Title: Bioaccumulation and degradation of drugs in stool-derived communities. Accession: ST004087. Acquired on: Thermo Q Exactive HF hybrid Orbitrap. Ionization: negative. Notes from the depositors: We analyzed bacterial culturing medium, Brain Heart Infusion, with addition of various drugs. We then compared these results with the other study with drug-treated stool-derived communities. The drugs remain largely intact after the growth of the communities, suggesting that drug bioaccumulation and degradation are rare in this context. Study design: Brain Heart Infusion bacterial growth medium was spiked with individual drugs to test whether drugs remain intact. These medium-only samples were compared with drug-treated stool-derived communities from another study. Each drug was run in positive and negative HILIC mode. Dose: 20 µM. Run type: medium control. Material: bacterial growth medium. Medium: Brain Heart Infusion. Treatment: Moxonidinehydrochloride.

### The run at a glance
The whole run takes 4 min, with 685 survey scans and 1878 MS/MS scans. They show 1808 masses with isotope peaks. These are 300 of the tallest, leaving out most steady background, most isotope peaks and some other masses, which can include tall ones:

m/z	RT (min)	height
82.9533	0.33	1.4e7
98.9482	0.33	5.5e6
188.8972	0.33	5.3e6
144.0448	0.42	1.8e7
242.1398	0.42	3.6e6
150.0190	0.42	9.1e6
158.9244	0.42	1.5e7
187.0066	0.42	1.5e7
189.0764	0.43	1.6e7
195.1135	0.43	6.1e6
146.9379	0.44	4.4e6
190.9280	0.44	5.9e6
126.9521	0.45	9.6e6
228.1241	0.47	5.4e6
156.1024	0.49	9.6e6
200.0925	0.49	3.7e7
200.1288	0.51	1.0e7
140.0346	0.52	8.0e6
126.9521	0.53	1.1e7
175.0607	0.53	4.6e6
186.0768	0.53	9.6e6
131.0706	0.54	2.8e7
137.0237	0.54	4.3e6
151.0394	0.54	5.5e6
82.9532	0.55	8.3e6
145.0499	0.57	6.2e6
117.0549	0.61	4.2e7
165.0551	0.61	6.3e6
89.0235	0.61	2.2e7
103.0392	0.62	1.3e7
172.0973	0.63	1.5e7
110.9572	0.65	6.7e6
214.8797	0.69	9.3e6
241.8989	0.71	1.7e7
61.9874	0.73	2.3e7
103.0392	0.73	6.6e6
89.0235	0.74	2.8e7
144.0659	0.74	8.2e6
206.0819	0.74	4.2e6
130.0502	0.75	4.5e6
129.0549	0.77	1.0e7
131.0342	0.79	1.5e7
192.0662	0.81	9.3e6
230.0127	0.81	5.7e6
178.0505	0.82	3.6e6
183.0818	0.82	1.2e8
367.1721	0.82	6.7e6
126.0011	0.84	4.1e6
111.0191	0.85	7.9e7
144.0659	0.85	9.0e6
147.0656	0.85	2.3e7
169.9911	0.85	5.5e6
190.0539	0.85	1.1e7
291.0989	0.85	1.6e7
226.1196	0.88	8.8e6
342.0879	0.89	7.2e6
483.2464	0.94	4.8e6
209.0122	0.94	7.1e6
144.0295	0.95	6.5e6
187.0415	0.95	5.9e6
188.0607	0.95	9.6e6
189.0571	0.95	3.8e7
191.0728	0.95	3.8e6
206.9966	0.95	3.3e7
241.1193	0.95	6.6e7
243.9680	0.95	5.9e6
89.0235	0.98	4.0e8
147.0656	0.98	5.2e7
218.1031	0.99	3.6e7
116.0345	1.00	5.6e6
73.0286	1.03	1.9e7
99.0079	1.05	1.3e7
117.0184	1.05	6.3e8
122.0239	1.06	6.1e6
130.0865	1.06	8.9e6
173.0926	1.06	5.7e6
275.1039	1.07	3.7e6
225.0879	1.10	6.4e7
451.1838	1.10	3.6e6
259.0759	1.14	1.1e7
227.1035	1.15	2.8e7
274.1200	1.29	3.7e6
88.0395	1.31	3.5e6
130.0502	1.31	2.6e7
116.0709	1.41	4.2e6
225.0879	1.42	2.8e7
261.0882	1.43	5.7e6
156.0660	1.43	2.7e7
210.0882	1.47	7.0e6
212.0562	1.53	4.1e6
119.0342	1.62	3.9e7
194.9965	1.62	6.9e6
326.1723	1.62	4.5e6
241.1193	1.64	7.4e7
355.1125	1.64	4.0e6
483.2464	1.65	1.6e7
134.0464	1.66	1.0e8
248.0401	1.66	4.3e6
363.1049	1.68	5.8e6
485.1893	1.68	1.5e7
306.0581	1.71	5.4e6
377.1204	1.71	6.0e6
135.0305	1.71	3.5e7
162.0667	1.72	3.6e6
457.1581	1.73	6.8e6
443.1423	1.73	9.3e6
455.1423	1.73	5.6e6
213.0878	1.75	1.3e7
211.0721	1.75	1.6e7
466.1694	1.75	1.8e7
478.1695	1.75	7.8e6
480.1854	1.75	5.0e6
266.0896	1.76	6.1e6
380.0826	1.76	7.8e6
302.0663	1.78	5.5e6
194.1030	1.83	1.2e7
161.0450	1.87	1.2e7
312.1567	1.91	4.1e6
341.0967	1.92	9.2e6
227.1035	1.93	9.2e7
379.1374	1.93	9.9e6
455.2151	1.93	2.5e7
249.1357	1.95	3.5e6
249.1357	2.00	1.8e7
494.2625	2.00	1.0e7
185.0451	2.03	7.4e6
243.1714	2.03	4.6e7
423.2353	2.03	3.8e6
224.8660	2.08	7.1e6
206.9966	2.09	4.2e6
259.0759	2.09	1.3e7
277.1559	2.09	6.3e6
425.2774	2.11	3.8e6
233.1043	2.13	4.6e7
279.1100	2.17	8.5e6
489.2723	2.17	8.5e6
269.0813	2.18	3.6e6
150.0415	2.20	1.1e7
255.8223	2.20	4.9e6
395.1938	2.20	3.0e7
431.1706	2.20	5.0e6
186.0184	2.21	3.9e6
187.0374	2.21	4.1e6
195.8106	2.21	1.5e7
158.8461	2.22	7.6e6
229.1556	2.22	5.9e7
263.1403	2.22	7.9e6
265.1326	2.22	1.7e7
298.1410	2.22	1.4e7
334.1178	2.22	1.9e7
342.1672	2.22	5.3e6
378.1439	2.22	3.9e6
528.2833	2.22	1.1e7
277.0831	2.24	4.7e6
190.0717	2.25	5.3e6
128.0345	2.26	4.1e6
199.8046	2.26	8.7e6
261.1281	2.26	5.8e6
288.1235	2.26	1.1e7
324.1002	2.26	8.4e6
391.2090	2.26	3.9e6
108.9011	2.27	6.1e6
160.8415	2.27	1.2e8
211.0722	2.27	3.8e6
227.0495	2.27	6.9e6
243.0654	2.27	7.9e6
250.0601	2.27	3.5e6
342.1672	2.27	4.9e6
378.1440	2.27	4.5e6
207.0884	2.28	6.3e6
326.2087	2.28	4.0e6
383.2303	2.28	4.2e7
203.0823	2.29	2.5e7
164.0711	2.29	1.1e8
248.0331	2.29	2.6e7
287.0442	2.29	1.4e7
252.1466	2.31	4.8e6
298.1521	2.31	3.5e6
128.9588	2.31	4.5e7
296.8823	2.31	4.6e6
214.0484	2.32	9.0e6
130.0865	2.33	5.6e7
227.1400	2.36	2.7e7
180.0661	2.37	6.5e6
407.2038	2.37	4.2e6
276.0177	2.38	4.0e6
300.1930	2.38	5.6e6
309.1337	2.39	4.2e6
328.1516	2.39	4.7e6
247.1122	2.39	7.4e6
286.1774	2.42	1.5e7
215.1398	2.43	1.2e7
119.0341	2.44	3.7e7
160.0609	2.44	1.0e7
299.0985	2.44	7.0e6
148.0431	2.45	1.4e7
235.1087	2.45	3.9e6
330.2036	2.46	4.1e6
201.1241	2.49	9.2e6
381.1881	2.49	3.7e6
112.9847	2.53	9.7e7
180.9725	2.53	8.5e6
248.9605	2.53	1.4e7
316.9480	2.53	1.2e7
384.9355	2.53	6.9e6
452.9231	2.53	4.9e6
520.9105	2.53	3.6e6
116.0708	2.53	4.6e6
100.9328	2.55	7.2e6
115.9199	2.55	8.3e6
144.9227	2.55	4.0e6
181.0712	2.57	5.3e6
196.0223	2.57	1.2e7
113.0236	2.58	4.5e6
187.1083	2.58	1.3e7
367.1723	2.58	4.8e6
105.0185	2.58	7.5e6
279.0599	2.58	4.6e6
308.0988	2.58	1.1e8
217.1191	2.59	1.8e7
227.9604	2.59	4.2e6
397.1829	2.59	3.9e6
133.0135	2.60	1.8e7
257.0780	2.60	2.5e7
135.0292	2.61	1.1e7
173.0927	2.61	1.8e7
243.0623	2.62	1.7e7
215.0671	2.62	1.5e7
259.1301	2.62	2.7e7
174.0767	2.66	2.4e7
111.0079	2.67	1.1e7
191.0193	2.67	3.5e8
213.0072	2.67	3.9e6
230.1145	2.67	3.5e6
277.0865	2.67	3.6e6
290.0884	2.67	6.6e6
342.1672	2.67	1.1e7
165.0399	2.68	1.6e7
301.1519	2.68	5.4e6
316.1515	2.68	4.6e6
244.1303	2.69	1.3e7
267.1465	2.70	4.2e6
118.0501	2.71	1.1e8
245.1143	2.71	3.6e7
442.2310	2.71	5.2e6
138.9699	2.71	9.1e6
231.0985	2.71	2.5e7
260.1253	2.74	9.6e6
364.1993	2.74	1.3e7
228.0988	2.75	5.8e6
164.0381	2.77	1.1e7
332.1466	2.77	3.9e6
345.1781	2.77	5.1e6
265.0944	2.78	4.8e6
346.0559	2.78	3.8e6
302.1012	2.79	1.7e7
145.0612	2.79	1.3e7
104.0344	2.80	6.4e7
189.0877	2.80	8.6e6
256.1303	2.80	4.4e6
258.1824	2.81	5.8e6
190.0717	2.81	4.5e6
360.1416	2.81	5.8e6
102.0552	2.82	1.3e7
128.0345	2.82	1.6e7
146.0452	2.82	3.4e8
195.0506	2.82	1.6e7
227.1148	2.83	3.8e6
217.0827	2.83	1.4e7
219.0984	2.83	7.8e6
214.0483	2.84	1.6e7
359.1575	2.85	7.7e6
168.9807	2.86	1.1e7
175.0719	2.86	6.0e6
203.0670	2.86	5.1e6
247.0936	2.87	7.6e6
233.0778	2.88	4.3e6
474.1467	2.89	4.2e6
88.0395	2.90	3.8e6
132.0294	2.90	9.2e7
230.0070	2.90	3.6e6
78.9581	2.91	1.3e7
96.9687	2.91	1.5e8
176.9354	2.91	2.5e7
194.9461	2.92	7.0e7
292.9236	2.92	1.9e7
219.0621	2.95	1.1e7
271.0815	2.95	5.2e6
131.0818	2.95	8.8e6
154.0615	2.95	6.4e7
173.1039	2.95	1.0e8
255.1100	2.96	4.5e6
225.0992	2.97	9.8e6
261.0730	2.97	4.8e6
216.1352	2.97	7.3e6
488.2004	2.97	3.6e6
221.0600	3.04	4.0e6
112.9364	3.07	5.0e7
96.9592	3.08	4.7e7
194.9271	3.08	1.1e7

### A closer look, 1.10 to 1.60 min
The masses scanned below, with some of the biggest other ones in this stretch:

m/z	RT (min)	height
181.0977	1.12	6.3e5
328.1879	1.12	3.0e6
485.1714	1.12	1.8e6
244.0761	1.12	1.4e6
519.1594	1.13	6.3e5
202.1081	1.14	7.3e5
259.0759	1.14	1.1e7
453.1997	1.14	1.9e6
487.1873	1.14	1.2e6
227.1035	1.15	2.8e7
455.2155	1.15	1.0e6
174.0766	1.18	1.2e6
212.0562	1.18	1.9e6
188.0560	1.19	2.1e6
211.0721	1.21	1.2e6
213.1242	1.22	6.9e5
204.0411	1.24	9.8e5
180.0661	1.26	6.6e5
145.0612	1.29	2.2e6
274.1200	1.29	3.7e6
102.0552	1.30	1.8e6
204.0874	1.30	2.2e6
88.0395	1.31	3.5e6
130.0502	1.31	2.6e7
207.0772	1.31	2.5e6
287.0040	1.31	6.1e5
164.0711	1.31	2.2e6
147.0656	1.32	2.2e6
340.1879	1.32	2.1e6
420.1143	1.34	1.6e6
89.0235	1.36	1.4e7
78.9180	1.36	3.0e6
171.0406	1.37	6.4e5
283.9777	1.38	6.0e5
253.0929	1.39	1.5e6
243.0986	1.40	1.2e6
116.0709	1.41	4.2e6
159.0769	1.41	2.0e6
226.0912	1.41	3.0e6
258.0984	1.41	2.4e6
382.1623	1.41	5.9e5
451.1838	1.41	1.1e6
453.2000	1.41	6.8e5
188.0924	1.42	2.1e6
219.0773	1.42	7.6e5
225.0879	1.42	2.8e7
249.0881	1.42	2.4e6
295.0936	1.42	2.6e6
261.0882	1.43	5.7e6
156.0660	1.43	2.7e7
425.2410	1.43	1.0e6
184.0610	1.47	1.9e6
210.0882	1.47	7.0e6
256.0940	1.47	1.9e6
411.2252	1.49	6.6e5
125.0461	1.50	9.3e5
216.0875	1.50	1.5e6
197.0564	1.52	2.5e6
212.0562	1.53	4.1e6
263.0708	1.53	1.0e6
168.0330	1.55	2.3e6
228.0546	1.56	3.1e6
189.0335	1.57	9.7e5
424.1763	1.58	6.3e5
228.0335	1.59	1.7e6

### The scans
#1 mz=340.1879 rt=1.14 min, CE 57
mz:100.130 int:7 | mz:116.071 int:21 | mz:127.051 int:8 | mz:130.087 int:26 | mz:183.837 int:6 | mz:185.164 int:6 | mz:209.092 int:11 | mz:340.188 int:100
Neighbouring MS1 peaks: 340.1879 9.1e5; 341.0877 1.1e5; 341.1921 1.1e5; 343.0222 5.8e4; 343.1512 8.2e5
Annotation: The ion is C16H26N3O5-. A better scan would help confirm this. (p = 0.96).
Peak assignments:
  340.188 C16H26N3O5- (precursor)
  209.092 C10H13N2O3-
  185.164 C10H21N2O-
  130.087 C6H12NO2-
  127.051 C5H7N2O2-
  116.071 C5H10NO2-

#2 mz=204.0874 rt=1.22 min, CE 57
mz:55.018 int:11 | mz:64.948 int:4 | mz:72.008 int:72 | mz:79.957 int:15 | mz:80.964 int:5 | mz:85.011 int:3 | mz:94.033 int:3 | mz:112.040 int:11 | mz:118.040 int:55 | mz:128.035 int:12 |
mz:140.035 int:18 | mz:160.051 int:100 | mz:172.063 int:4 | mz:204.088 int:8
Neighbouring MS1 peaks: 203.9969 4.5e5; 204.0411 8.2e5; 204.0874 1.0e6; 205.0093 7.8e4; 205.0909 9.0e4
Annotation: The ion is C8H14NO5-. The spectrum may be mixed.

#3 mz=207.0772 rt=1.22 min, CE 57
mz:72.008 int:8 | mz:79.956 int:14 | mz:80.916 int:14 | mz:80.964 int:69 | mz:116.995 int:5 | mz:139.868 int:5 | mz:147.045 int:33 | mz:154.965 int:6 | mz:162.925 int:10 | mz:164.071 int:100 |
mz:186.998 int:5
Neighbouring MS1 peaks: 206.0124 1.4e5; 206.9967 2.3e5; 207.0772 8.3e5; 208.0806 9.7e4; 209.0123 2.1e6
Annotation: Likely N-carbamoylphenylalanine, NC(=O)NC(Cc1ccccc1)C(=O)O (C10H12N2O3, [M-H]-). (p = 0.76). Class: Carboxylic acids and derivatives.
Candidates for C10H12N2O3 [M-H]-, with the chance of each:
  N-carbamoylphenylalanine, NC(=O)NC(Cc1ccccc1)C(=O)O: 0.76
  other: 0.24
Peak assignments:
  164.071 C9H10NO2- loss of HNCO
  147.045 C9H7O2- (*C(Cc1ccccc1)C(=O)O)
  72.008 C2H2NO2-

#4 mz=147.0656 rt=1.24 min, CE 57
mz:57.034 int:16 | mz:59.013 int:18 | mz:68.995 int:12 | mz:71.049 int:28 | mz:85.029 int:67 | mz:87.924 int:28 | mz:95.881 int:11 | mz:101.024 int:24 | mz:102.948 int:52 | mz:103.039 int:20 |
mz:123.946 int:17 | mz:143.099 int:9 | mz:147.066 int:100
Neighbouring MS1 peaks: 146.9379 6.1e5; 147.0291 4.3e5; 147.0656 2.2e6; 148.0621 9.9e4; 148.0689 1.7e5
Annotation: Best ion formula, uncertain: C6H11O4-. (p = 0.88).
Peak assignments:
  147.066 C6H11O4- (precursor)
  103.039 C4H7O3- loss of C2H4O
  101.024 C4H5O3- loss of C2H6O
  85.029 C4H5O2- loss of C2H6O2
  71.049 C4H7O- loss of C2H4O3
  59.013 C2H3O2- loss of C4H8O2
  57.034 C3H5O- loss of C3H6O3

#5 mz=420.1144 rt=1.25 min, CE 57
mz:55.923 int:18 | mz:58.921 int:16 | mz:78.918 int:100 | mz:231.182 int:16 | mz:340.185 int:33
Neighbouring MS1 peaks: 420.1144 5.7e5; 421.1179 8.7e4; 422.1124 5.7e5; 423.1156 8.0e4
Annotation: Best ion formula, uncertain: C17H23BrN7O-. A better scan would help confirm this. (p = 0.80).
Peak assignments:
  340.185 C17H22N7O- loss of HBr
  78.918 Br-

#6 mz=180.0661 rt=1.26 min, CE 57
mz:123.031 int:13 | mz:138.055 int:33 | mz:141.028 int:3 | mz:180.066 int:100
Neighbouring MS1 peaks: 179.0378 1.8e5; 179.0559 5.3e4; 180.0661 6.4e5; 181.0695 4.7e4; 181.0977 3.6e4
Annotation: C9H10NO3-; most likely C9H11NO3 as [M-H]-. No structure assigned. (p = 0.75).
Candidates for C9H11NO3 [M-H]-, with the chance of each:
  N-(2,6-dihydroxy-4-methylphenyl)acetamide, CC(=O)Nc1c(O)cc(C)cc1O: 0.06
  N-(2-hydroxy-4-methoxyphenyl)acetamide, COc1ccc(NC(C)=O)c(O)c1: 0.05
  CC(=O)Nc1cc(O)c(O)cc1C (in silico): 0.03
  other: 0.86
Peak assignments:
  180.066 C9H10NO3- (precursor)
  138.055 C7H8NO2- loss of C2H2O

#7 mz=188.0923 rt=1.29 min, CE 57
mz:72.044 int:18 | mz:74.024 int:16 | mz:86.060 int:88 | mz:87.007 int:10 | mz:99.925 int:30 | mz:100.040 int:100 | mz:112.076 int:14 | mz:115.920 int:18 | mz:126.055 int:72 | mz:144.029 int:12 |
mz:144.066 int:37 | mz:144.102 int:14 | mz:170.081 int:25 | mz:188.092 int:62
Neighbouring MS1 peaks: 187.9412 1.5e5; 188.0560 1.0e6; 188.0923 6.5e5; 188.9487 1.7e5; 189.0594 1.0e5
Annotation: C8H14NO4-; most likely C8H15NO4 as [M-H]-. No structure assigned. (p = 0.95).
Candidates for C8H15NO4 [M-H]-, with the chance of each:
  2 -(Butylamido)-4-hydroxybutanoic acid, CCCC(=O)NC(CCO)C(=O)O: 0.19
  4-hydroxy-2-(2-methylpropanoylamino)butanoic acid, CC(C)C(=O)NC(CCO)C(=O)O (in silico): 0.03
  other: 0.78
Peak assignments:
  188.092 C8H14NO4- (precursor)
  170.081 C8H12NO3- loss of H2O
  144.102 C7H14NO2- loss of CO2
  144.066 C6H10NO3- loss of C2H4O
  144.029 C5H6NO4- loss of C3H8
  126.055 C6H8NO2- loss of C2H6O2
  112.076 C6H10NO- loss of C2H4O3
  100.040 C4H6NO2- loss of C4H8O2
  87.007 C3H3O3-
  86.060 C4H8NO-
  74.024 C2H4NO2-
  72.044 C3H6NO-

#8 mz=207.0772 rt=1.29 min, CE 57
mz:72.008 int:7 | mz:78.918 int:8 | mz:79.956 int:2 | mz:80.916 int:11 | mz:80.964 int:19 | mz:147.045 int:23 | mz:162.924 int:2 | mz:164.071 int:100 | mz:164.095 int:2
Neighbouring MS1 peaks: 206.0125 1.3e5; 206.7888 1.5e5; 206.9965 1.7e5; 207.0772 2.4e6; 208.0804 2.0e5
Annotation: Likely N-carbamoylphenylalanine, NC(=O)NC(Cc1ccccc1)C(=O)O (C10H12N2O3, [M-H]-). (p = 0.77). Class: Carboxylic acids and derivatives.
Candidates for C10H12N2O3 [M-H]-, with the chance of each:
  N-carbamoylphenylalanine, NC(=O)NC(Cc1ccccc1)C(=O)O: 0.77
  other: 0.23
Peak assignments:
  164.071 C9H10NO2- loss of HNCO
  147.045 C9H7O2- (*C(Cc1ccccc1)C(=O)O)
  72.008 C2H2NO2-

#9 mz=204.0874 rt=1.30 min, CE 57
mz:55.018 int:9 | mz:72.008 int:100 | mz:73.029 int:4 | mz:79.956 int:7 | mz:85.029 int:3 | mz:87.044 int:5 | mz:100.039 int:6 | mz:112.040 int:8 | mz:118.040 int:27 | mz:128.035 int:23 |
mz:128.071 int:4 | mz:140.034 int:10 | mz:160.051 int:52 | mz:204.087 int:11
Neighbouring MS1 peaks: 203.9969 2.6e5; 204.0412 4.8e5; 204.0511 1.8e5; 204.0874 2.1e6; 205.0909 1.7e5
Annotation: The ion is C8H14NO5-. (p = 0.97).
Candidates for C8H15NO5 [M-H]-, with the chance of each:
  COC(=O)C(C)NC(C(=O)O)C(C)O (in silico): 0.10
  CCC(NC(C(=O)O)C(C)O)C(=O)O: 0.09
  other: 0.81
Peak assignments:
  204.087 C8H14NO5- (precursor)
  140.034 C6H6NO3-
  128.071 C6H10NO2- loss of C2H4O3
  128.035 C5H6NO3- loss of C3H8O2
  112.040 C5H6NO2- loss of C3H8O3
  100.039 C4H6NO2-
  87.044 C4H7O2-
  72.008 C2H2NO2-
  55.018 C3H3O-

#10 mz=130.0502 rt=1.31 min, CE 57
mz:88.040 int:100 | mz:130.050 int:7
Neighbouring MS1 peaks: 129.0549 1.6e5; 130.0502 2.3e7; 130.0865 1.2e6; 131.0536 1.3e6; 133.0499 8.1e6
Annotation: The ion is C5H8NO3-. A better scan would help confirm this. (p = 0.97).
Candidates for C5H9NO3 [M-H]-, with the chance of each:
  N-acetylalanine, CC(=O)NC(C)C(=O)O: 0.19
  other: 0.81
Peak assignments:
  130.050 C5H8NO3- (precursor)
  88.040 C3H6NO2- loss of C2H2O

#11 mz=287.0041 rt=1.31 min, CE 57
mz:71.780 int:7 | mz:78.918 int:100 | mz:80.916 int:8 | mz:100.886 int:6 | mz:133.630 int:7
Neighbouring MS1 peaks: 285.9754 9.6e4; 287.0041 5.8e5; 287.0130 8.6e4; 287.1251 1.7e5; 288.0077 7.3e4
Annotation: [M-H]- of C10H13BrN2O3; best candidate, uncertain: Propallylonal, C=C(Br)CC1(C(C)C)C(=O)NC(=O)NC1=O. A better scan would help confirm this. (p = 0.63).
Candidates for C10H13BrN2O3 [M-H]-, with the chance of each:
  Propallylonal, C=C(Br)CC1(C(C)C)C(=O)NC(=O)NC1=O: 0.63
  other: 0.37
Peak assignments:
  78.918 Br-

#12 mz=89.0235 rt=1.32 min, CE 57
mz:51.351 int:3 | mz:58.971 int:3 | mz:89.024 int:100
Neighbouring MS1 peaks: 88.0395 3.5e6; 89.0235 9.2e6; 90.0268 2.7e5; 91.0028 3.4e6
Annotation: The ion is C3H5O3-. May be an in-source fragment.

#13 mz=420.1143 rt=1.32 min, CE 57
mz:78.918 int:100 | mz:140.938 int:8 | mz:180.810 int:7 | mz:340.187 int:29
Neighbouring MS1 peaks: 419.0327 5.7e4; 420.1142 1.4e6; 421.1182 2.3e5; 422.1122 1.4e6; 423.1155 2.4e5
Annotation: Best ion formula, uncertain: C17H23BrN7O-. (p = 0.60).
Peak assignments:
  340.187 C17H22N7O- loss of HBr
  78.918 Br-

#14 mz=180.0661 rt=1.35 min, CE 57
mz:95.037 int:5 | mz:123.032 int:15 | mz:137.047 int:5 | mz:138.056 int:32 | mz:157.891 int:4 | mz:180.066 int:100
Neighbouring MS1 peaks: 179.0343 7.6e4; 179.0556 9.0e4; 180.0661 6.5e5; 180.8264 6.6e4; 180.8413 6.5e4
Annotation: The ion is C9H10NO3-. (p = 1.00).
Peak assignments:
  180.066 C9H10NO3- (precursor)
  138.056 C7H8NO2- loss of C2H2O

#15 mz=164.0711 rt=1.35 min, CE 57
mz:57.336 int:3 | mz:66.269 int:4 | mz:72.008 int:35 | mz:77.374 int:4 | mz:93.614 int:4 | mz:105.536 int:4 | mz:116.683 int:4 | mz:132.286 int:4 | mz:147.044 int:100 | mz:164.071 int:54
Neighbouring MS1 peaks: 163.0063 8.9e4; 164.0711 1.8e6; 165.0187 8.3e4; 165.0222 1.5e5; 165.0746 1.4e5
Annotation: Best structure, with high confidence: Phenylalanine, NC(Cc1ccccc1)C(=O)O (C9H11NO2, [M-H]-). (p = 0.97).
Candidates for C9H11NO2 [M-H]-, with the chance of each:
  Phenylalanine, NC(Cc1ccccc1)C(=O)O: 0.97
  other: 0.03
Peak assignments:
  164.071 C9H10NO2- (precursor)
  147.044 C9H7O2- loss of NH3
  72.008 C2H2NO2- loss of C7H8

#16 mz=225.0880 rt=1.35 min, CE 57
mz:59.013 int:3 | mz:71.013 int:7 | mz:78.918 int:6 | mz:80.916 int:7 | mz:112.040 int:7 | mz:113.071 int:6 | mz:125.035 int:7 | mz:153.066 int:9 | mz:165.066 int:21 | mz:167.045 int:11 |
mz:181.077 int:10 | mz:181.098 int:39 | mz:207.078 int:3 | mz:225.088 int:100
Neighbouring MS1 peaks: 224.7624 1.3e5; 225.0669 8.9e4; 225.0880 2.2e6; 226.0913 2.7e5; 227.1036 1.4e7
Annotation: The ion is C10H13N2O4-. (p = 1.00).
Peak assignments:
  225.088 C10H13N2O4- (precursor)
  207.078 C10H11N2O3- loss of H2O
  181.098 C9H13N2O2- loss of CO2
  167.045 C7H7N2O3- loss of C3H6O
  165.066 C8H9N2O2- loss of C2H4O2
  153.066 C7H9N2O2- loss of C3H4O2
  125.035 C5H5N2O2-
  113.071 C5H9N2O-
  112.040 C5H6NO2-
  71.013 C3H3O2-
  59.013 C2H3O2-

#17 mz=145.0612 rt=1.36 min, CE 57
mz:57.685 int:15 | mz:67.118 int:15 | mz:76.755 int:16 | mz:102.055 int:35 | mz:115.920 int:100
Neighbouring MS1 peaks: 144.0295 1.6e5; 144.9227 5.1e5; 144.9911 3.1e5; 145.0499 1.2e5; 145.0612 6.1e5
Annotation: C5H9N2O3-; most likely C5H10N2O3 as [M-H]-. No structure assigned. Much of the strong signal is not assigned to this ion. The spectrum may be mixed.

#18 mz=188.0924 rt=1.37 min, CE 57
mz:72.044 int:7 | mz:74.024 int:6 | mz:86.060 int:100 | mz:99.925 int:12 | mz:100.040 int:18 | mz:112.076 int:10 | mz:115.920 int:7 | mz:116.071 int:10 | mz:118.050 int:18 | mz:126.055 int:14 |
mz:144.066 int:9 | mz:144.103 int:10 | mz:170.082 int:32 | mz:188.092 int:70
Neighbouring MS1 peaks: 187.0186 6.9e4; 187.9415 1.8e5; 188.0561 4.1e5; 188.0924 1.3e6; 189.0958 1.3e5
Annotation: C8H14NO4-; most likely C8H15NO4 as [M-H]-. No structure assigned. (p = 0.99).
Candidates for C8H15NO4 [M-H]-, with the chance of each:
  2 -(Butylamido)-4-hydroxybutanoic acid, CCCC(=O)NC(CCO)C(=O)O: 0.20
  4-hydroxy-2-(2-methylpropanoylamino)butanoic acid, CC(C)C(=O)NC(CCO)C(=O)O (in silico): 0.03
  other: 0.77
Peak assignments:
  188.092 C8H14NO4- (precursor)
  170.082 C8H12NO3- loss of H2O
  144.103 C7H14NO2- loss of CO2
  144.066 C6H10NO3- loss of C2H4O
  126.055 C6H8NO2- loss of C2H6O2
  118.050 C4H8NO3- loss of C4H6O
  116.071 C5H10NO2- loss of C3H4O2
  112.076 C6H10NO- loss of C2H4O3
  100.040 C4H6NO2- loss of C4H8O2
  86.060 C4H8NO-
  74.024 C2H4NO2-
  72.044 C3H6NO-

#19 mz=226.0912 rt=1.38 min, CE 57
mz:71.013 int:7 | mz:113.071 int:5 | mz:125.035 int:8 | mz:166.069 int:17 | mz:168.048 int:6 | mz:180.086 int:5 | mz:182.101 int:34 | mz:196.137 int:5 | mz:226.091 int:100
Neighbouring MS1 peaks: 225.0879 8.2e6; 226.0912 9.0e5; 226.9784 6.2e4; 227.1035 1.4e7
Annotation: Best ion formula, uncertain: C10H13N2O4-. The selected precursor is its M+1 isotope peak.

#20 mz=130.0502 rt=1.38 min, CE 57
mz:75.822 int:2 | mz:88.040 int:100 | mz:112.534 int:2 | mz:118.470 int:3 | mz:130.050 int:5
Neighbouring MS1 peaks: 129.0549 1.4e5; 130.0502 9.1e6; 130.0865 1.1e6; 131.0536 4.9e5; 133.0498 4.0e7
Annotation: The ion is C5H8NO3-. A better scan would help confirm this. (p = 0.98).
Candidates for C5H9NO3 [M-H]-, with the chance of each:
  N-acetylalanine, CC(=O)NC(C)C(=O)O: 0.20
  N-Acetyl-beta-alanine, CC(=O)NCCC(=O)O: 0.07
  other: 0.73
Peak assignments:
  130.050 C5H8NO3- (precursor)
  88.040 C3H6NO2- loss of C2H2O

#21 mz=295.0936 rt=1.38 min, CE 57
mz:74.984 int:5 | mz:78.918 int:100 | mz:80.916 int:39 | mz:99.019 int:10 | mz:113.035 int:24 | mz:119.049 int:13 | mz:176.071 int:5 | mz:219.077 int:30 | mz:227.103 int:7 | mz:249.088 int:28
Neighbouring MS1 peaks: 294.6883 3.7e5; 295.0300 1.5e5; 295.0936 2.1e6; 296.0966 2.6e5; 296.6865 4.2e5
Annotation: Best ion formula, uncertain: C13H15N2O6-.

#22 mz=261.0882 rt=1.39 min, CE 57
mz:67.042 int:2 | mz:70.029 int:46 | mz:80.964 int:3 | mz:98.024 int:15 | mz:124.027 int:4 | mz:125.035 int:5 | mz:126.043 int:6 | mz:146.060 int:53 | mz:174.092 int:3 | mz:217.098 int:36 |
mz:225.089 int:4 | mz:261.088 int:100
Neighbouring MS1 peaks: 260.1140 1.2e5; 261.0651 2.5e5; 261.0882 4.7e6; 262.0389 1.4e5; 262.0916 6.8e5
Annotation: Tentatively O=C(O)CC1NC(=O)C(Cc2ccccc2)NC1=O or a related isomer (C13H14N2O4, [M-H]-). (p = 0.67).
Peak assignments:
  261.088 C13H13N2O4- (precursor)
  217.098 C12H13N2O2- loss of CO2
  174.092 C11H12NO- loss of C2HNO3
  146.060 C9H8NO-
  125.035 C5H5N2O2-
  98.024 C4H4NO2-
  70.029 C3H4NO-

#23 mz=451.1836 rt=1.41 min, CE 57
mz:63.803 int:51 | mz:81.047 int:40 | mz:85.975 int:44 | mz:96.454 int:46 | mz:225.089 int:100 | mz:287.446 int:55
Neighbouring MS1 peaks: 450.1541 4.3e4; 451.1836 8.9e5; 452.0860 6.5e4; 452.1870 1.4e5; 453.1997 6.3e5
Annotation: The ion is C20H27N4O8-. This ion alone may not settle the call. Much of the strong signal is not assigned to this ion.

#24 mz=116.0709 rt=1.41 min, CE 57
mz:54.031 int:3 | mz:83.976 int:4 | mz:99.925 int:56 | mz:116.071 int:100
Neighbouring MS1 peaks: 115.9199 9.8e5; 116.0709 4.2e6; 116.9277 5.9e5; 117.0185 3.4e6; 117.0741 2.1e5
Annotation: Best ion formula, uncertain: C5H10NO2-. May be an in-source fragment.

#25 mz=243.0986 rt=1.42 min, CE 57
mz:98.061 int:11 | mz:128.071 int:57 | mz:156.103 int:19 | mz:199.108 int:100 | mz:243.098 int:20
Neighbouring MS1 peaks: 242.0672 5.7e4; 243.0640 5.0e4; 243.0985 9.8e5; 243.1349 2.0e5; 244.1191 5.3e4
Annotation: Best ion formula, uncertain: C10H15N2O5-. (p = 0.74).
Peak assignments:
  243.098 C10H15N2O5- (precursor)
  199.108 C9H15N2O3- loss of CO2
  156.103 C8H14NO2- loss of C2HNO3
  128.071 C6H10NO2-
  98.061 C5H8NO-

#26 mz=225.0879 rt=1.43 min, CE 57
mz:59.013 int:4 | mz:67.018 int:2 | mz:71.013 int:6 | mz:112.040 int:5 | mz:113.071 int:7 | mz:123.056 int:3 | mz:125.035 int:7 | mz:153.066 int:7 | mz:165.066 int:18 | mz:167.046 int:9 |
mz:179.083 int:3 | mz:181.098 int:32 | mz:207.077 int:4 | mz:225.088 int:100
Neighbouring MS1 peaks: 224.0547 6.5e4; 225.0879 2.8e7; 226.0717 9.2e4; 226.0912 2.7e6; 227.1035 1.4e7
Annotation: The ion is C10H13N2O4-. (p = 1.00). Class: Carboxylic acids and derivatives.
Peak assignments:
  225.088 C10H13N2O4- (precursor)
  207.077 C10H11N2O3- loss of H2O
  181.098 C9H13N2O2- loss of CO2
  179.083 C9H11N2O2- loss of CH2O2
  167.046 C7H7N2O3- loss of C3H6O
  165.066 C8H9N2O2- loss of C2H4O2
  153.066 C7H9N2O2- loss of C3H4O2
  125.035 C5H5N2O2-
  123.056 C6H7N2O-
  113.071 C5H9N2O-
  112.040 C5H6NO2-
  71.013 C3H3O2-
  67.018 C4H3O-
  59.013 C2H3O2-

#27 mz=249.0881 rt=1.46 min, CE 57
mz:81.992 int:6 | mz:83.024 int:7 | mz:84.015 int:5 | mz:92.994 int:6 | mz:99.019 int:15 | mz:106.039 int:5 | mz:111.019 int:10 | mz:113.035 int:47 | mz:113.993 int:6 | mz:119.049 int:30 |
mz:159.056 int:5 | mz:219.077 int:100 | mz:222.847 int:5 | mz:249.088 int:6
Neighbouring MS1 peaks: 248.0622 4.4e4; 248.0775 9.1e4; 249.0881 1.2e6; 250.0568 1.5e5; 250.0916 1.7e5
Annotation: Appears at about the same time as scan 21, which has this ion among its fragments, so it may be a piece formed before the scan. Without that clue: The ion is C12H13N2O4-. (p = 0.99). Class: Carboxylic acids and derivatives.
Peak assignments:
  249.088 C12H13N2O4- (precursor)
  219.077 C11H11N2O3- loss of CH2O
  159.056 C9H7N2O- loss of C3H6O3
  119.049 C8H7O-
  113.035 C4H5N2O2-
  111.019 C4H3N2O2-
  99.019 C3H3N2O2-
  83.024 C3H3N2O-
  81.992 C3NO2-

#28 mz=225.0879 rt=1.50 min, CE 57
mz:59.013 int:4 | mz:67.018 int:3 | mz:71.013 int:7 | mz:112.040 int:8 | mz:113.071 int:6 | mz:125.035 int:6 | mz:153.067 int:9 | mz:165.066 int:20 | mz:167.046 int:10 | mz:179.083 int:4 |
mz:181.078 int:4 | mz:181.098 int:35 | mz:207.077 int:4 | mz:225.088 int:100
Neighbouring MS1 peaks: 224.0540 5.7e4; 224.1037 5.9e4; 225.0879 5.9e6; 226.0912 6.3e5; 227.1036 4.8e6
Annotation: The ion is C10H13N2O4-. (p = 1.00). Class: Carboxylic acids and derivatives.
Peak assignments:
  225.088 C10H13N2O4- (precursor)
  207.077 C10H11N2O3- loss of H2O
  181.098 C9H13N2O2- loss of CO2
  179.083 C9H11N2O2- loss of CH2O2
  167.046 C7H7N2O3- loss of C3H6O
  165.066 C8H9N2O2- loss of C2H4O2
  153.067 C7H9N2O2- loss of C3H4O2
  125.035 C5H5N2O2-
  113.071 C5H9N2O-
  112.040 C5H6NO2-
  71.013 C3H3O2-
  67.018 C4H3O-
  59.013 C2H3O2-

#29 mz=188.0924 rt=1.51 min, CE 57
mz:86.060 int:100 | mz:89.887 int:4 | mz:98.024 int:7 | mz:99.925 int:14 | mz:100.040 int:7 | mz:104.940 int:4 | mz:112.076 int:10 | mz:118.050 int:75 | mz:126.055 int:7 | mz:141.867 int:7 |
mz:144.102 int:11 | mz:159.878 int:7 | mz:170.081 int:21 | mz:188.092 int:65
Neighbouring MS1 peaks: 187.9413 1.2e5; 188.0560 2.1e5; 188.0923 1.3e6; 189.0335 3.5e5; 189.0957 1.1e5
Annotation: C8H14NO4-; most likely C8H15NO4 as [M-H]-. No structure assigned. (p = 0.98).
Candidates for C8H15NO4 [M-H]-, with the chance of each:
  2 -(Butylamido)-4-hydroxybutanoic acid, CCCC(=O)NC(CCO)C(=O)O: 0.19
  4-hydroxy-2-(2-methylpropanoylamino)butanoic acid, CC(C)C(=O)NC(CCO)C(=O)O (in silico): 0.03
  other: 0.78
Peak assignments:
  188.092 C8H14NO4- (precursor)
  170.081 C8H12NO3- loss of H2O
  144.102 C7H14NO2- loss of CO2
  126.055 C6H8NO2- loss of C2H6O2
  118.050 C4H8NO3- loss of C4H6O
  112.076 C6H10NO- loss of C2H4O3
  100.040 C4H6NO2- loss of C4H8O2
  98.024 C4H4NO2- loss of C4H10O2
  86.060 C4H8NO-

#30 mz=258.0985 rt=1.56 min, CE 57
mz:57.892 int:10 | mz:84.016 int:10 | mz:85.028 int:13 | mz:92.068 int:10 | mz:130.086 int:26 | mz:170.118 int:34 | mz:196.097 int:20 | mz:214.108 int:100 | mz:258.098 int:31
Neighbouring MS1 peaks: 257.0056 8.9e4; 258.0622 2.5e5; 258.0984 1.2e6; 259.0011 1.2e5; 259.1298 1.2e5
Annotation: C11H16NO6-; most likely C11H17NO6 as [M-H]-. No structure assigned. (p = 0.99). Class: Carboxylic acids and derivatives.
Peak assignments:
  258.098 C11H16NO6- (precursor)
  214.108 C10H16NO4- loss of CO2
  196.097 C10H14NO3- loss of CH2O3
  170.118 C9H16NO2- loss of C2O4
  130.086 C6H12NO2-
  85.028 C4H5O2-

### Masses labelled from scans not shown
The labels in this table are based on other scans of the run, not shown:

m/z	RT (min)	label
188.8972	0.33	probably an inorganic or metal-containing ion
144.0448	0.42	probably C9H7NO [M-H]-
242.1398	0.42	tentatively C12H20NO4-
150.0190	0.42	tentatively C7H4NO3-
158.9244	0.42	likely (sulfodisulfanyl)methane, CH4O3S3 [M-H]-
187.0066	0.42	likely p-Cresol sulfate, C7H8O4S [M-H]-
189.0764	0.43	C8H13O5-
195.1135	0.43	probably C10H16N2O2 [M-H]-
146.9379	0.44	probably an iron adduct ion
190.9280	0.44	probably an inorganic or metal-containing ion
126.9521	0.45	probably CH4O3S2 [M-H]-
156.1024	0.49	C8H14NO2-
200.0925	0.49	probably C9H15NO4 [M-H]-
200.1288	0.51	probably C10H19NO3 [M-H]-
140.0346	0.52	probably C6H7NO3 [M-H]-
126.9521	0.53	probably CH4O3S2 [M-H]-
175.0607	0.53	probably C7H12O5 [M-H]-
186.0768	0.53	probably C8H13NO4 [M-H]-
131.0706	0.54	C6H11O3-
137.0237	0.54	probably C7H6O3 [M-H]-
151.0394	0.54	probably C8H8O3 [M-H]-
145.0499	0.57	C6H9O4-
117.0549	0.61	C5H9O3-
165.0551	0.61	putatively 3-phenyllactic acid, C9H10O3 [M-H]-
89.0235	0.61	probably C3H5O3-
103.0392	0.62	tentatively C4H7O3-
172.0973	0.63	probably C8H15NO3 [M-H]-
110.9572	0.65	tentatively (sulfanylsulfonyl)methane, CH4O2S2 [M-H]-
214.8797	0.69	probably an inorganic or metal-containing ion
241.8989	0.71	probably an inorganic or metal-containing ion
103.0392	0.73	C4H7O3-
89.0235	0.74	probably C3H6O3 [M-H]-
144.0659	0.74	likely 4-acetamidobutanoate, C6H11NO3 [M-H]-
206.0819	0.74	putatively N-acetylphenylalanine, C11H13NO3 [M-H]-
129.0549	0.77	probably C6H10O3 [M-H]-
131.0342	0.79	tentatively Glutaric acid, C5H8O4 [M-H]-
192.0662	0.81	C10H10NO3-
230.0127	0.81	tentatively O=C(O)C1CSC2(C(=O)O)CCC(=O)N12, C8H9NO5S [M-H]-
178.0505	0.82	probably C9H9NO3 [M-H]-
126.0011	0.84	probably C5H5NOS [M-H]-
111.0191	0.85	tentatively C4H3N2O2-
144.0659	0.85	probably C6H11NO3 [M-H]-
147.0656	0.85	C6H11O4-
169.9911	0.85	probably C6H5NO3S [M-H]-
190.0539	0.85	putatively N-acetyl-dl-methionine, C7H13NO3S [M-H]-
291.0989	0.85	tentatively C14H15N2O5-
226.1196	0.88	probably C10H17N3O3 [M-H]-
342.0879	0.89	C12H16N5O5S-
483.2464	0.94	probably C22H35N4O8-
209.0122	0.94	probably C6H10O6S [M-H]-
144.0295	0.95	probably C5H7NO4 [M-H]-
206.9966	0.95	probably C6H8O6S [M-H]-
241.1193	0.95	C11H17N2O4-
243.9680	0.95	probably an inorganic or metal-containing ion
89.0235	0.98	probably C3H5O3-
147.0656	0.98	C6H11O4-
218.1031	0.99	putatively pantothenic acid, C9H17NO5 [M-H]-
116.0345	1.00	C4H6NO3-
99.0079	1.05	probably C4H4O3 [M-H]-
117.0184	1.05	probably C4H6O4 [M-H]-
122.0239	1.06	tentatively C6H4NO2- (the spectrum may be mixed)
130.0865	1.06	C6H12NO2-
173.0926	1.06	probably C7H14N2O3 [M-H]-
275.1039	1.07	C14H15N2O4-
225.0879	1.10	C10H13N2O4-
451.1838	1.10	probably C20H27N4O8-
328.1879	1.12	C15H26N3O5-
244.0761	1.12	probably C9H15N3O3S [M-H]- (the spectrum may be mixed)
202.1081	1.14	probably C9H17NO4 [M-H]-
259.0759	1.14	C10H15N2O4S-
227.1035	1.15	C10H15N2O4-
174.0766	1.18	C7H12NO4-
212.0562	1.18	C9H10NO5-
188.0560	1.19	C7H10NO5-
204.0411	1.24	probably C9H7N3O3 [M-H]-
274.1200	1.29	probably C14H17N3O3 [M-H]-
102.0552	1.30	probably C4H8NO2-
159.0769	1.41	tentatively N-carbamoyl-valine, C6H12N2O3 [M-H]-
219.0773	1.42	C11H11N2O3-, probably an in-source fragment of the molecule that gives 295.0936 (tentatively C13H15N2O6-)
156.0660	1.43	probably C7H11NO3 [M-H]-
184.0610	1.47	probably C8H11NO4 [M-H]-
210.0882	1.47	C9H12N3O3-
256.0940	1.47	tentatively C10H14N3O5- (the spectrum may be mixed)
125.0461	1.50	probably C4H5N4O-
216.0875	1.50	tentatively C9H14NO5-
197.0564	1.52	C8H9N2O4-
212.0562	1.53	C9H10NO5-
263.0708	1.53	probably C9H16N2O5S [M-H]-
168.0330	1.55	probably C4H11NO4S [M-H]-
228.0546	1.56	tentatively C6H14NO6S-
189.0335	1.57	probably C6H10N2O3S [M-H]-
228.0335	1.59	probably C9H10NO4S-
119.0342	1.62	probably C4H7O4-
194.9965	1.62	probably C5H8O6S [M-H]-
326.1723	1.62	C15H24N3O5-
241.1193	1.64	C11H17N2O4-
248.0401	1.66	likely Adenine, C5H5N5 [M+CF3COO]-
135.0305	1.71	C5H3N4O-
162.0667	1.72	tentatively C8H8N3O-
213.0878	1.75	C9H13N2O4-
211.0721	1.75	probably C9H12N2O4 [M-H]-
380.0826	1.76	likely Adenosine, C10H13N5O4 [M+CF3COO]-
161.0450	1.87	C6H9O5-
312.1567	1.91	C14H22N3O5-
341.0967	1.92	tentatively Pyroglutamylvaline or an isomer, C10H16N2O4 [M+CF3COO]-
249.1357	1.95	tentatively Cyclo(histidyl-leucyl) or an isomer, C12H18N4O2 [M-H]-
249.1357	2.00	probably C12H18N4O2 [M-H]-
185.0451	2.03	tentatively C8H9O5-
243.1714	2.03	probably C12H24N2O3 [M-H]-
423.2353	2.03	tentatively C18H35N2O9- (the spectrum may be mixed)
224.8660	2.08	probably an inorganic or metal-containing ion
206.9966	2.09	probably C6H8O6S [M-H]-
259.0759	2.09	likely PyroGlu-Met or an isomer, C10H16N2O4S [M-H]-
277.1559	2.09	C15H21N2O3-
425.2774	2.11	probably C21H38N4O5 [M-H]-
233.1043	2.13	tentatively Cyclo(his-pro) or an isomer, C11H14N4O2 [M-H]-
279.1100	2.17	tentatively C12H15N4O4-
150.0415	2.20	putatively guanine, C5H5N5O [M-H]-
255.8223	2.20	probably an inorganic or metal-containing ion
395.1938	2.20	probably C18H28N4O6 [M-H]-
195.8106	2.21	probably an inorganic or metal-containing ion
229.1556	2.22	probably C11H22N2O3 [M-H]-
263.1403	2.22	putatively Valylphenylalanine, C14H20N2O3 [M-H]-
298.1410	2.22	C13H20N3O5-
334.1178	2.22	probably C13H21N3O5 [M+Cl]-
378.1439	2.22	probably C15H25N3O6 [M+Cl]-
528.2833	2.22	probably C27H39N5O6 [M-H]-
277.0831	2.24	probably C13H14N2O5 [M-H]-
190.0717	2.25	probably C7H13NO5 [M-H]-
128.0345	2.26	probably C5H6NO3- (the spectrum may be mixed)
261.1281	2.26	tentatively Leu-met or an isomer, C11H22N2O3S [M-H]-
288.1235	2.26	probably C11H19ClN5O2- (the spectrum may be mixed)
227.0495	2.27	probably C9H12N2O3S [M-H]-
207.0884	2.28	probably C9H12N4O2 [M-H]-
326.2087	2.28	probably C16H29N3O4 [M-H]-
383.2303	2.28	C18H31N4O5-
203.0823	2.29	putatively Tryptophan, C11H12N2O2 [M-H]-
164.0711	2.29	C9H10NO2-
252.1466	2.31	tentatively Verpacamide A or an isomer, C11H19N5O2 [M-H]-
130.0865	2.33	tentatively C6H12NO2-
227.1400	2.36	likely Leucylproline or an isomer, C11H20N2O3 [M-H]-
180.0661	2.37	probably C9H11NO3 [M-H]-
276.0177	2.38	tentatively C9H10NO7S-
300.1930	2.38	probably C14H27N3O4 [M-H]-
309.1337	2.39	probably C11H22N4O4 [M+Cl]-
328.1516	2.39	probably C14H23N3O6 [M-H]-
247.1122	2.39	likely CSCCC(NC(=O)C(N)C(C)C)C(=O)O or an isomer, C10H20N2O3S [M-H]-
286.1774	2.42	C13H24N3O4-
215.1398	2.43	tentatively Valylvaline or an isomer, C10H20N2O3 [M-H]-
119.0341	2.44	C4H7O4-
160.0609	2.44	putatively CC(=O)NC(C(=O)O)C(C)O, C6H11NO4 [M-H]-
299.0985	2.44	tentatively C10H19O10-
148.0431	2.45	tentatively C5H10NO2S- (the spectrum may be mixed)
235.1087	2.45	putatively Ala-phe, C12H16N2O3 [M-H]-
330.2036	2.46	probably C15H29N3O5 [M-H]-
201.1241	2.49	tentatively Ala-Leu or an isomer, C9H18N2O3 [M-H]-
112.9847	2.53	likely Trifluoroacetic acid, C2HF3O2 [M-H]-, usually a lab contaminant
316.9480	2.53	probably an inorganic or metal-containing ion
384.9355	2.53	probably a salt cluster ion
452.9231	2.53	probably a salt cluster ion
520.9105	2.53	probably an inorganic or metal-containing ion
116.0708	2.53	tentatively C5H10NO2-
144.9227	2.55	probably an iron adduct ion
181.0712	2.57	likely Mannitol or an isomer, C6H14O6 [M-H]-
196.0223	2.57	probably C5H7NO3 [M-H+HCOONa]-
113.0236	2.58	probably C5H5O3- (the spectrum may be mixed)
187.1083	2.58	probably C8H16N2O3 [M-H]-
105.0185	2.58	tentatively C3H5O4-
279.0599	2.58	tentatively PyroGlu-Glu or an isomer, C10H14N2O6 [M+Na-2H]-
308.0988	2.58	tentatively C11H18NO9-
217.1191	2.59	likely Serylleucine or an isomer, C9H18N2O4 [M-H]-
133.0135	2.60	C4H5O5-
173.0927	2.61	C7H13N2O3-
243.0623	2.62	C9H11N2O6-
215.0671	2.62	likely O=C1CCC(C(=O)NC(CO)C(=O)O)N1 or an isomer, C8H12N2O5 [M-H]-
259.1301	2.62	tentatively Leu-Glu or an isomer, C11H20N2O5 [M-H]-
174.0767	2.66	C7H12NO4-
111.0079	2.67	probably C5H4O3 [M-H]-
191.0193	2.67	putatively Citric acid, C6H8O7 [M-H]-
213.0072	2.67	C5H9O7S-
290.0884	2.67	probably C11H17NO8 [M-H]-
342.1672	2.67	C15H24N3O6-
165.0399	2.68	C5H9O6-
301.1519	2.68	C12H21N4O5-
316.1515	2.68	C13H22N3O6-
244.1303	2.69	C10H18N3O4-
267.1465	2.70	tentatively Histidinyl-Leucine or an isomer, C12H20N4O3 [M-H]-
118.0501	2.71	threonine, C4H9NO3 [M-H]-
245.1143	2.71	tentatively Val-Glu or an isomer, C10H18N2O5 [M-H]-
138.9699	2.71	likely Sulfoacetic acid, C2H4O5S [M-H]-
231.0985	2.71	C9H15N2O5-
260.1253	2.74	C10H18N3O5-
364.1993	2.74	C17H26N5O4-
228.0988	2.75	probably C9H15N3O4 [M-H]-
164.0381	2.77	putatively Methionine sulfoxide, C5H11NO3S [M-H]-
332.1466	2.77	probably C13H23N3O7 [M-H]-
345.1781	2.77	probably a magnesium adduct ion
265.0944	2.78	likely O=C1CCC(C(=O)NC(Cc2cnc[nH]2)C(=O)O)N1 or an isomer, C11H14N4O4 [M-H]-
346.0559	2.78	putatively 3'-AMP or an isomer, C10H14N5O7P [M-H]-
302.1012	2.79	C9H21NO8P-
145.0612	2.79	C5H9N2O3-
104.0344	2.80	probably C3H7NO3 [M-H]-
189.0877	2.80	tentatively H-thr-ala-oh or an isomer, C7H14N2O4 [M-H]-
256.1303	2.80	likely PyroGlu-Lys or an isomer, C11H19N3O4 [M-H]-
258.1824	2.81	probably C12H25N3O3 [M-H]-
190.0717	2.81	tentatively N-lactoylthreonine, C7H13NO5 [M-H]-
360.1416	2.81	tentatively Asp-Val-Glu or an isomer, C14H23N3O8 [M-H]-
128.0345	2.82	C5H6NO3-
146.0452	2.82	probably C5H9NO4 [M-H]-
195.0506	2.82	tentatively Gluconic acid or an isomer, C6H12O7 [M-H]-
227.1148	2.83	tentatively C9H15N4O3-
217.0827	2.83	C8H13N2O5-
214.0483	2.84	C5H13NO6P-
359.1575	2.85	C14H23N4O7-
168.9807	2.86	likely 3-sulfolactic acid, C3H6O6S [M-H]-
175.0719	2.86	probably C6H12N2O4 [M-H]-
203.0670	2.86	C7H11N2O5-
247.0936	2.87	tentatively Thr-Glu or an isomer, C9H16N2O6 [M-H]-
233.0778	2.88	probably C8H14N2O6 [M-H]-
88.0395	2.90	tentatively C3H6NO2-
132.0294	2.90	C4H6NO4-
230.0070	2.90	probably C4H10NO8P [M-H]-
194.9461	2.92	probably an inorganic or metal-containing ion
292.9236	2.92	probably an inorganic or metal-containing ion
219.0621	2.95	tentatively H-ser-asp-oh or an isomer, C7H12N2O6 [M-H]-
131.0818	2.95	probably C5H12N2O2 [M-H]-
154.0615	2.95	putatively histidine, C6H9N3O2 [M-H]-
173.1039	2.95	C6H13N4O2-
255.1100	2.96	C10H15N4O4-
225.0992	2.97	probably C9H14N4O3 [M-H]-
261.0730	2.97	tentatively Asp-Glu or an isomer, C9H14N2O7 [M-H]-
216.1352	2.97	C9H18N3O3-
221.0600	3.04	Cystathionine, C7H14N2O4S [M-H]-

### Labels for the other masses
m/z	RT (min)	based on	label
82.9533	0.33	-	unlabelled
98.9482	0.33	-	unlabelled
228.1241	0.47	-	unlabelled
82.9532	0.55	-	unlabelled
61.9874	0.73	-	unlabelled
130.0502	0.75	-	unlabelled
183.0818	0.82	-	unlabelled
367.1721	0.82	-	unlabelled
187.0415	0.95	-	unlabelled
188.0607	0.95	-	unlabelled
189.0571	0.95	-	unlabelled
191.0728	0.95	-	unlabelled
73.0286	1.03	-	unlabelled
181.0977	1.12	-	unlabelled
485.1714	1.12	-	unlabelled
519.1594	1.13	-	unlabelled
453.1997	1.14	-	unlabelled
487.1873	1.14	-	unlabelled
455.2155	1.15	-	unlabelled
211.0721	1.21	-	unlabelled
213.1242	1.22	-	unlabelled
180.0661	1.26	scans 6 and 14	probably C9H11NO3 [M-H]-
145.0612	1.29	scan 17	probably C5H10N2O3 [M-H]- (the spectrum may be mixed)
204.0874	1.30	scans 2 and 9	probably C8H14NO5- (the spectrum may be mixed)
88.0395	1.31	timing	probably an in-source fragment of the molecule that gives 130.0502 (C5H8NO3-)
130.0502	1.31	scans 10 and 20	probably C5H8NO3-
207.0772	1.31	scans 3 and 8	likely N-carbamoylphenylalanine, C10H12N2O3 [M-H]-
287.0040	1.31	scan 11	tentatively Propallylonal, C10H13BrN2O3 [M-H]-
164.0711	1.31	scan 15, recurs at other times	Phenylalanine, C9H11NO2 [M-H]- (perhaps background, or a peak's tail)
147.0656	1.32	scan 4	tentatively C6H11O4-
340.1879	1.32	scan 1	probably C16H26N3O5-
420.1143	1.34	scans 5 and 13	tentatively C17H23BrN7O-
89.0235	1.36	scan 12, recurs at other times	probably C3H5O3- (perhaps background, or a peak's tail)
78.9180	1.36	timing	probably an in-source fragment of the molecule that gives 420.1143 (tentatively C17H23BrN7O-)
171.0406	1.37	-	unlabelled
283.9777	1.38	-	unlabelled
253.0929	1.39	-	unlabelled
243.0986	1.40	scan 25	tentatively C10H15N2O5-
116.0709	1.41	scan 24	tentatively C5H10NO2-
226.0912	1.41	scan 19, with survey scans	probably an isotope peak of 225.0879
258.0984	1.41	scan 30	probably C11H17NO6 [M-H]-
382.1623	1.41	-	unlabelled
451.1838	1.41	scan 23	probably C20H27N4O8- (the spectrum may be mixed)
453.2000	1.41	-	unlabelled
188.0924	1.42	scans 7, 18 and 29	probably C8H15NO4 [M-H]-
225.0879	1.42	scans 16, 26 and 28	C10H13N2O4-
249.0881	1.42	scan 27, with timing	C12H13N2O4-, probably an in-source fragment of the molecule that gives 295.0936 (tentatively C13H15N2O6-)
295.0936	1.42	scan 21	tentatively C13H15N2O6-
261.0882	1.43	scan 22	tentatively O=C(O)CC1NC(=O)C(Cc2ccccc2)NC1=O or an isomer, C13H14N2O4 [M-H]-
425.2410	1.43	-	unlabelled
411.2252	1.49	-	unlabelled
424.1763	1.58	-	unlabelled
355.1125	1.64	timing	probably [M+CF3COO]- of the molecule that gives 241.1193 (C11H18N2O4)
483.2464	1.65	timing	probably [2M-H]- of the molecule that gives 241.1193 (C11H18N2O4)
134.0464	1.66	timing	probably [M-H]- of the molecule that gives 248.0401 (likely Adenine)
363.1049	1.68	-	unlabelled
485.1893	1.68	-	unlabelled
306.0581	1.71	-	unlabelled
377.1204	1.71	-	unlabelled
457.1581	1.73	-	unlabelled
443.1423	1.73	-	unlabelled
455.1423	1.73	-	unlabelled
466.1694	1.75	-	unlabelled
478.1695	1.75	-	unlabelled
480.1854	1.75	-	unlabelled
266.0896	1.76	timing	probably [M-H]- of the molecule that gives 380.0826 (likely Adenosine)
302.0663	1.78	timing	probably [M+Cl]- of the molecule that gives 380.0826 (likely Adenosine)
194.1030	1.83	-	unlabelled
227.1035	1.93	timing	probably [M-H]- of the molecule that gives 341.0967 (tentatively Pyroglutamylvaline or an isomer)
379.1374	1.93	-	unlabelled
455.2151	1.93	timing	probably [2M-H]- of the molecule that gives 341.0967 (tentatively Pyroglutamylvaline or an isomer)
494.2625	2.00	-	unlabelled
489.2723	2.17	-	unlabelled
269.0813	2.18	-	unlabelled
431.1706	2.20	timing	probably [M+Cl]- of the molecule that gives 395.1938 (C18H28N4O6)
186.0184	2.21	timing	probably [M+Cl]- of the molecule that gives 150.0415 (putatively guanine)
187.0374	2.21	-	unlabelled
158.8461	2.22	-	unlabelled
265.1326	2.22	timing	probably [M+Cl]- of the molecule that gives 229.1556 (C11H22N2O3)
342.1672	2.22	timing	probably [M-H]- of the molecule that gives 378.1439 (C15H25N3O6)
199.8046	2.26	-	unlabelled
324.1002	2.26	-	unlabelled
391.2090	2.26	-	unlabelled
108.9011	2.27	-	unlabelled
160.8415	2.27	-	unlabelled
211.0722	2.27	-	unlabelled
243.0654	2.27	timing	probably [M+Cl]- of the molecule that gives 207.0884 (C9H12N4O2)
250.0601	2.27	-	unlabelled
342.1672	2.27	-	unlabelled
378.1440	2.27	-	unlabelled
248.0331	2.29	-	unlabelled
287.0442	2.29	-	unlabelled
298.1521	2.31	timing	probably [M+HCOO]- of the molecule that gives 252.1466 (tentatively Verpacamide A or an isomer)
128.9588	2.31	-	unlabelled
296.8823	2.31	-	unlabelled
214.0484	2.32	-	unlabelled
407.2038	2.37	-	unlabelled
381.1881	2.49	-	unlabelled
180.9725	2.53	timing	probably [M-H+HCOONa]- of the molecule that gives 112.9847 (likely Trifluoroacetic acid), usually a lab contaminant
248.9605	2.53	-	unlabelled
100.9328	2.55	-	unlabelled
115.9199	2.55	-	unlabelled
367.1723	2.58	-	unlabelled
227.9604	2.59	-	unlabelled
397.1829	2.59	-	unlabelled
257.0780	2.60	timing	probably [M-H]- of the molecule that gives 279.0599 (tentatively PyroGlu-Glu or an isomer)
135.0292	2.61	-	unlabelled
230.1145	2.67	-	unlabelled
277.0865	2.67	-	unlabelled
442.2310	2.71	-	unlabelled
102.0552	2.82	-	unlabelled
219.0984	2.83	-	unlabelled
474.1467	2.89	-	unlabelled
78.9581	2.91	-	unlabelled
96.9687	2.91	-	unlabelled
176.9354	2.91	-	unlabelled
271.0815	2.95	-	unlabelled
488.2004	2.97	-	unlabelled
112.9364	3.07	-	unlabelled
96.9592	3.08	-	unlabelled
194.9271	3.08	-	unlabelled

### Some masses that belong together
- At 1.64 min, 3 masses probably come from one molecule, C11H18N2O4: 241.1193 [M-H]-, 355.1125 [M+CF3COO]- and 483.2464 [2M-H]-.
- At 1.66 min, 2 masses probably come from one molecule, likely Adenine (C5H5N5): 248.0401 [M+CF3COO]- and 134.0464 [M-H]-.
- At 1.76 min, 3 masses probably come from one molecule, likely Adenosine (C10H13N5O4): 380.0826 [M+CF3COO]-, 266.0896 [M-H]- and 302.0663 [M+Cl]-.
- At 1.92 min, 3 masses probably come from one molecule, tentatively Pyroglutamylvaline or an isomer (C10H16N2O4): 341.0967 [M+CF3COO]-, 227.1035 [M-H]- and 455.2151 [2M-H]-.
- At 2.20 min, 2 masses probably come from one molecule, putatively guanine (C5H5N5O): 150.0415 [M-H]- and 186.0184 [M+Cl]-.
- At 2.20 min, 2 masses probably come from one molecule, C18H28N4O6: 395.1938 [M-H]- and 431.1706 [M+Cl]-.
- At 2.22 min, 2 masses probably come from one molecule, C11H22N2O3: 229.1556 [M-H]- and 265.1326 [M+Cl]-.
- At 2.22 min, 2 masses probably come from one molecule, C15H25N3O6: 378.1439 [M+Cl]- and 342.1672 [M-H]-.
- At 2.28 min, 2 masses probably come from one molecule, C9H12N4O2: 207.0884 [M-H]- and 243.0654 [M+Cl]-.
- At 2.31 min, 2 masses probably come from one molecule, tentatively Verpacamide A or an isomer (C11H19N5O2): 252.1466 [M-H]- and 298.1521 [M+HCOO]-.
- At 2.53 min, 2 masses probably come from one molecule, likely Trifluoroacetic acid (C2HF3O2), usually a lab contaminant: 112.9847 [M-H]- and 180.9725 [M-H+HCOONa]-.
- At 2.58 min, 2 masses probably come from one molecule, tentatively PyroGlu-Glu or an isomer (C10H14N2O6): 279.0599 [M+Na-2H]- and 257.0780 [M-H]-.